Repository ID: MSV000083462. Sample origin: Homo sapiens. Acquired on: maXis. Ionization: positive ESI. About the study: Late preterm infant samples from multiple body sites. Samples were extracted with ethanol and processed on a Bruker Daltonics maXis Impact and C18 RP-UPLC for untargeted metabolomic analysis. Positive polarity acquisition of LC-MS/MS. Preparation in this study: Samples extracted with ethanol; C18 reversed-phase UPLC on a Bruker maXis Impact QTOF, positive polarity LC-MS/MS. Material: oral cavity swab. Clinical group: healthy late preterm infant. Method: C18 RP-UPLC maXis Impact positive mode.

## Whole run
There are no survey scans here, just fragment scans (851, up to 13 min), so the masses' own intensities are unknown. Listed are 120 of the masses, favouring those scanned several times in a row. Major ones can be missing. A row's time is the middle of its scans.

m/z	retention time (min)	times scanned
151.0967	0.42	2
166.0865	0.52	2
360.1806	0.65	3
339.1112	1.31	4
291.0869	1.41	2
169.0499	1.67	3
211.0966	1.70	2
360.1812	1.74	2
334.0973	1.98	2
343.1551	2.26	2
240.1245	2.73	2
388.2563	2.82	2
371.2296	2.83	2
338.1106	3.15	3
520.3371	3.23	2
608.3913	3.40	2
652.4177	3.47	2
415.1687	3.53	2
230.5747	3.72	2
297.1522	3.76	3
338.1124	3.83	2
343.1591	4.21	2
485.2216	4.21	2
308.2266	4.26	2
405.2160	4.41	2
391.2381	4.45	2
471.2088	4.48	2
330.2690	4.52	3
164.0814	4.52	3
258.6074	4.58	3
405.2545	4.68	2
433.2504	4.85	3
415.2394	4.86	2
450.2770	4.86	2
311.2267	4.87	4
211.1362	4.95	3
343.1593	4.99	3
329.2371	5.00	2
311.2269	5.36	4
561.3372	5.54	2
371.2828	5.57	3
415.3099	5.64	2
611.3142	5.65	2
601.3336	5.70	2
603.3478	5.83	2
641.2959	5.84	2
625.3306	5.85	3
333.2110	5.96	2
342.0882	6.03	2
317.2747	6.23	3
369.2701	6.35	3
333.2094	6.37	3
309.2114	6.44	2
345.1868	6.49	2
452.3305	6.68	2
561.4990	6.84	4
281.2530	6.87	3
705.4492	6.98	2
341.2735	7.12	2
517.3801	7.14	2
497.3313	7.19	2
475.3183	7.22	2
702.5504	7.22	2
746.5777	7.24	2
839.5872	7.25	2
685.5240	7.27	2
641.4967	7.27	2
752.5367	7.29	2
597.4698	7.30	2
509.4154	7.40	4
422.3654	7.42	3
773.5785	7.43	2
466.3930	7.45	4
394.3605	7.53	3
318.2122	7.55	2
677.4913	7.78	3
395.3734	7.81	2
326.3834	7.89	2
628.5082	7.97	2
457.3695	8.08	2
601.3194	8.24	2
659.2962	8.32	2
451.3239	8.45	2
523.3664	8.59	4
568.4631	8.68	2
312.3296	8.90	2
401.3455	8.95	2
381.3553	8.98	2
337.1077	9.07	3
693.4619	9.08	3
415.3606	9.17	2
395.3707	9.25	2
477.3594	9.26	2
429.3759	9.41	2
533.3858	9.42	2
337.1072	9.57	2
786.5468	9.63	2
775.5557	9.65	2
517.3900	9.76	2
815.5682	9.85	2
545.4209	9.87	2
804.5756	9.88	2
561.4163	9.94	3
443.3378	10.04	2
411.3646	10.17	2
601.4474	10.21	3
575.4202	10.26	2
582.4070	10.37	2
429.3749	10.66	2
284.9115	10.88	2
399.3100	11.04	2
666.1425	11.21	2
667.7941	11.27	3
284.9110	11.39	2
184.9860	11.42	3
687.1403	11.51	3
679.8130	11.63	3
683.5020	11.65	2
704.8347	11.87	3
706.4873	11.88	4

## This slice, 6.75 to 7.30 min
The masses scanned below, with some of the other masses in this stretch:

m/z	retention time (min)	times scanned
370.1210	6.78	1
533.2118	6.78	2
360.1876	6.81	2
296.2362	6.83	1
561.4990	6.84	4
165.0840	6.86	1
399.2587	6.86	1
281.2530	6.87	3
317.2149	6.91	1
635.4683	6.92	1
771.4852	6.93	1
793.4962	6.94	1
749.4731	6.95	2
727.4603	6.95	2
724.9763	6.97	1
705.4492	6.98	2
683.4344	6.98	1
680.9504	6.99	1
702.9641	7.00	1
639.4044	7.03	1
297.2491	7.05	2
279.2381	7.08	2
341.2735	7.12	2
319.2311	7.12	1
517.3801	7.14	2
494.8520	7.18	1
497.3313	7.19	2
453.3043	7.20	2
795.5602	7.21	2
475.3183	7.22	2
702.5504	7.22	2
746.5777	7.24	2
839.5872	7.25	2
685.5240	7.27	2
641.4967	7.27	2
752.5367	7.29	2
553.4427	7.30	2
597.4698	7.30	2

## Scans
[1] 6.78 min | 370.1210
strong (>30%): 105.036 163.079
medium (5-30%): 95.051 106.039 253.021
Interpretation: Not annotated.

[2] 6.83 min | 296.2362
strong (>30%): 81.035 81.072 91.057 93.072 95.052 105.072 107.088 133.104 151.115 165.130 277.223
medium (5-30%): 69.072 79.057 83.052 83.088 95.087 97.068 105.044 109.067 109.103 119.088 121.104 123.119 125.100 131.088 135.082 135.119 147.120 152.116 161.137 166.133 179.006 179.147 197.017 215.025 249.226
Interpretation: Small ions: 165.130 C11H17O+, 135.119 C10H15+, 123.119 C9H15+, 109.103 C8H13+, 95.087 C7H11+, 93.072 C7H9+, 83.088 C6H11+, 81.035 C5H5O+.

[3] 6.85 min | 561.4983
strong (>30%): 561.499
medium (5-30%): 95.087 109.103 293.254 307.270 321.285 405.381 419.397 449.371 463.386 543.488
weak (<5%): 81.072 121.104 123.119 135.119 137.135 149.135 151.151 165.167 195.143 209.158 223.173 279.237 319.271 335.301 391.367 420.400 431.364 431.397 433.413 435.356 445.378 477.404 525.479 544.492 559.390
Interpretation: Precursor loses H2O to 543.488, 2 H2O to 525.479. Small ions: 137.135 C10H17+, 135.119 C10H15+, 123.119 C9H15+, 121.104 C9H13+, 109.103 C8H13+, 95.087 C7H11+, 81.072 C6H9+.

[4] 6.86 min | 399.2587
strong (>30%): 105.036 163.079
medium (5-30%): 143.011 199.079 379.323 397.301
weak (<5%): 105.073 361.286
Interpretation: Ranked ion formulas (unconfirmed): C22H39O4S+, score 0.21.

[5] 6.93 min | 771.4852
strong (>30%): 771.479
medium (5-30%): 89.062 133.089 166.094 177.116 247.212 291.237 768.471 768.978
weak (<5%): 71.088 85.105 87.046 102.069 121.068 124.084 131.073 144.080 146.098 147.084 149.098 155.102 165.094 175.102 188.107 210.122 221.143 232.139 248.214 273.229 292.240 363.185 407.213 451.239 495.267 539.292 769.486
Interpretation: Small ions: 89.062 C4H9O2+, 87.046 C4H7O2+, 71.088 C5H11+. Possible markers: 89.062 (polyethylene glycol unit).

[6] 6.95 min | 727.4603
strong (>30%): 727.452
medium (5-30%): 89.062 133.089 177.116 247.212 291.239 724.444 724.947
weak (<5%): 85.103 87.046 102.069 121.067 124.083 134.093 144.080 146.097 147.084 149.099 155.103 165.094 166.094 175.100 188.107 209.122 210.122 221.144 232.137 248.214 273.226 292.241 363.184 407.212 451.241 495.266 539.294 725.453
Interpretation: Small ions: 89.062 C4H9O2+, 87.046 C4H7O2+, 85.103 C6H13+. Possible markers: 89.062 (polyethylene glycol unit).

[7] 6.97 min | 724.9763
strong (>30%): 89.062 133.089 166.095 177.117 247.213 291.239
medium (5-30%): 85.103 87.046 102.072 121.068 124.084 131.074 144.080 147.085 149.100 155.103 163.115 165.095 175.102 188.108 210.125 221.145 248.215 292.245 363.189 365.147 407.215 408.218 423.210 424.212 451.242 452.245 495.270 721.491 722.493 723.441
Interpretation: Small ions: 87.046 C4H7O2+, 85.103 C6H13+.

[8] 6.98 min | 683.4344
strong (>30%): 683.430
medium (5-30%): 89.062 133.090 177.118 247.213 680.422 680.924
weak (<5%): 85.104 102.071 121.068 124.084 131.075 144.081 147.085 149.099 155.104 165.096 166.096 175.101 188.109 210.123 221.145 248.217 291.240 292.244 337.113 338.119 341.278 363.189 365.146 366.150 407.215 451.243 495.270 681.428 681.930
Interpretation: Best ion formula, uncertain: C35H64NaO11+. This scan alone may not settle the call.

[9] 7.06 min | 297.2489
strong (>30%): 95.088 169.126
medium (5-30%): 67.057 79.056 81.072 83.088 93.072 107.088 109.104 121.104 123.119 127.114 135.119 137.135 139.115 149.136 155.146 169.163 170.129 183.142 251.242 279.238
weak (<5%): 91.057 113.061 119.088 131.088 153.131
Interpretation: Small ions: 93.072 C7H9+, 81.072 C6H9+, 79.056 C6H7+.

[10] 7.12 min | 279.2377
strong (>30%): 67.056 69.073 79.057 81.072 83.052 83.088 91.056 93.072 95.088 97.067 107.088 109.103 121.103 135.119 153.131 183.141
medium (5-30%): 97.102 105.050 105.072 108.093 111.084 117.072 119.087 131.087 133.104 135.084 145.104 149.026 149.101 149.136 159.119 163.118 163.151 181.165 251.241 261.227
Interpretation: Precursor loses H2O to 261.227, CO to 251.241. Small ions: 163.151 C12H19+.

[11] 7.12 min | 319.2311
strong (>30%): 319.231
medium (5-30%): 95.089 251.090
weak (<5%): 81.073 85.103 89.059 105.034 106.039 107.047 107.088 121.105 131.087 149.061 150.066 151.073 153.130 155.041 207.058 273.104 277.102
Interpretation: Best ion formula, uncertain: C20H31O3+. This scan alone may not settle the call.

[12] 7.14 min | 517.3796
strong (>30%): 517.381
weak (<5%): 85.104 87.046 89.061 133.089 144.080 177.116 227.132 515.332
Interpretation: Small ions: 89.061 C4H9O2+, 87.046 C4H7O2+. Possible markers: 89.061 (polyethylene glycol unit).

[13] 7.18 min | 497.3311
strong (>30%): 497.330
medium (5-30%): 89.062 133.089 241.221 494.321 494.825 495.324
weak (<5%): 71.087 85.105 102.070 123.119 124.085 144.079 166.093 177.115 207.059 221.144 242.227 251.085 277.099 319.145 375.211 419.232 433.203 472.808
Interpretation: Small ions: 123.119 C9H15+, 89.062 C4H9O2+, 71.087 C5H11+. Possible markers: 89.062 (polyethylene glycol unit).

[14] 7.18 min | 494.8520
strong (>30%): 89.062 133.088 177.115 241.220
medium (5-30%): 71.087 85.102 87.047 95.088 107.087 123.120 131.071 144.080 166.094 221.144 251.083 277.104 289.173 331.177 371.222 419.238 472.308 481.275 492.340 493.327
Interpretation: Small ions: 107.087 C8H11+, 85.102 C6H13+, 71.087 C5H11+.

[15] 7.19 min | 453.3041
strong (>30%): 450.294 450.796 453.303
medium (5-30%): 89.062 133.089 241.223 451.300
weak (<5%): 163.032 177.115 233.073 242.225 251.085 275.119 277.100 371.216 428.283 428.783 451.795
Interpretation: Best ion formula, uncertain: C22H45O9+. This spectrum alone may not be enough to confirm it. Much of the strong signal is not assigned to this ion.

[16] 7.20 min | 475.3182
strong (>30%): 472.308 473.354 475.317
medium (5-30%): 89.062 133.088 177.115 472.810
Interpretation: Best ion formula, uncertain: C27H43N2O5+. This spectrum alone may not be enough to confirm it.

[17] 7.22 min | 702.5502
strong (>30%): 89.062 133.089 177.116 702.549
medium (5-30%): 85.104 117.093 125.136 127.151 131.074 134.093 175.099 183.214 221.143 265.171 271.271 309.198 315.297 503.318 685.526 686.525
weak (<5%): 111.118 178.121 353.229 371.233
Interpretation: Precursor loses NH3 to 685.526. Small ions: 117.093 C6H13O2+, 89.062 C4H9O2+. Possible markers: 89.062 (polyethylene glycol unit). Ranked ion formulas (unconfirmed): C39H76NO9+, score 0.27.

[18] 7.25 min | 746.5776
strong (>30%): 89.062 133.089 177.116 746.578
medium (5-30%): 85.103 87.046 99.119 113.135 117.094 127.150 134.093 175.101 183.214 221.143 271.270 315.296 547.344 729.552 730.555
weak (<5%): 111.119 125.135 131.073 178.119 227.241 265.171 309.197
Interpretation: Precursor loses NH3 to 729.552. Small ions: 127.150 C9H19+, 113.135 C8H17+, 99.119 C7H15+, 89.062 C4H9O2+, 87.046 C4H7O2+, 85.103 C6H13+. Possible markers: 89.062 (polyethylene glycol unit).

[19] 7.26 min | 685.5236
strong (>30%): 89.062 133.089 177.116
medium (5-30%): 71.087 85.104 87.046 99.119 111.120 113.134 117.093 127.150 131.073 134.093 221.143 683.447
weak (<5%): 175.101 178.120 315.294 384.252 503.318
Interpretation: Small ions: 127.150 C9H19+, 113.134 C8H17+, 99.119 C7H15+, 87.046 C4H7O2+, 71.087 C5H11+.

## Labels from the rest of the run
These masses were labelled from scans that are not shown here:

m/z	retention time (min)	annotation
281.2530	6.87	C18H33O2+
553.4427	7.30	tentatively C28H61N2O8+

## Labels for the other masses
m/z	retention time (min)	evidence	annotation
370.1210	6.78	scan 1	unknown
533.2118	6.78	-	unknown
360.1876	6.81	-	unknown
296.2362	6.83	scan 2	unknown
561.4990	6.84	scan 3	unknown
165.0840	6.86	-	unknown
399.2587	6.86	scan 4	unknown
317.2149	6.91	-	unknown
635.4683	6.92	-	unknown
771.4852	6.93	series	likely a PEG-type polymer or detergent, one of a series 44.026 Da apart in neutral mass
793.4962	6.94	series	likely a PEG-type polymer or detergent, one of a series 44.026 Da apart in neutral mass
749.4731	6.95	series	likely a PEG-type polymer or detergent, one of a series 44.026 Da apart in neutral mass
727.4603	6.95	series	likely a PEG-type polymer or detergent, one of a series 44.026 Da apart in neutral mass
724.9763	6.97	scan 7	unknown
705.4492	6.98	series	likely a PEG-type polymer or detergent, one of a series 44.026 Da apart in neutral mass
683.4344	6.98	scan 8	tentatively C35H64NaO11+, in a PEG-type series, so probably a contaminant
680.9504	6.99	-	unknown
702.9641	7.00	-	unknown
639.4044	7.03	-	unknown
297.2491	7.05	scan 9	unknown
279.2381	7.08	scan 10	unknown
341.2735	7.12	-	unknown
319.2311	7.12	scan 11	tentatively C20H31O3+
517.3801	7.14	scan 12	unknown
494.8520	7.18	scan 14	unknown
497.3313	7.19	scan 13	unknown
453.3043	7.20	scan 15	tentatively C22H45O9+ (the spectrum may be mixed)
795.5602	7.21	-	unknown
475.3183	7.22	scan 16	tentatively C27H43N2O5+
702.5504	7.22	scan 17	unknown
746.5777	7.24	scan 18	unknown
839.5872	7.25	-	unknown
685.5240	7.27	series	likely a PEG-type polymer or detergent, one of a series 44.026 Da apart in neutral mass
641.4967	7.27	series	likely a PEG-type polymer or detergent, one of a series 44.026 Da apart in neutral mass
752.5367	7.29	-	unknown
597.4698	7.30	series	likely a PEG-type polymer or detergent, one of a series 44.026 Da apart in neutral mass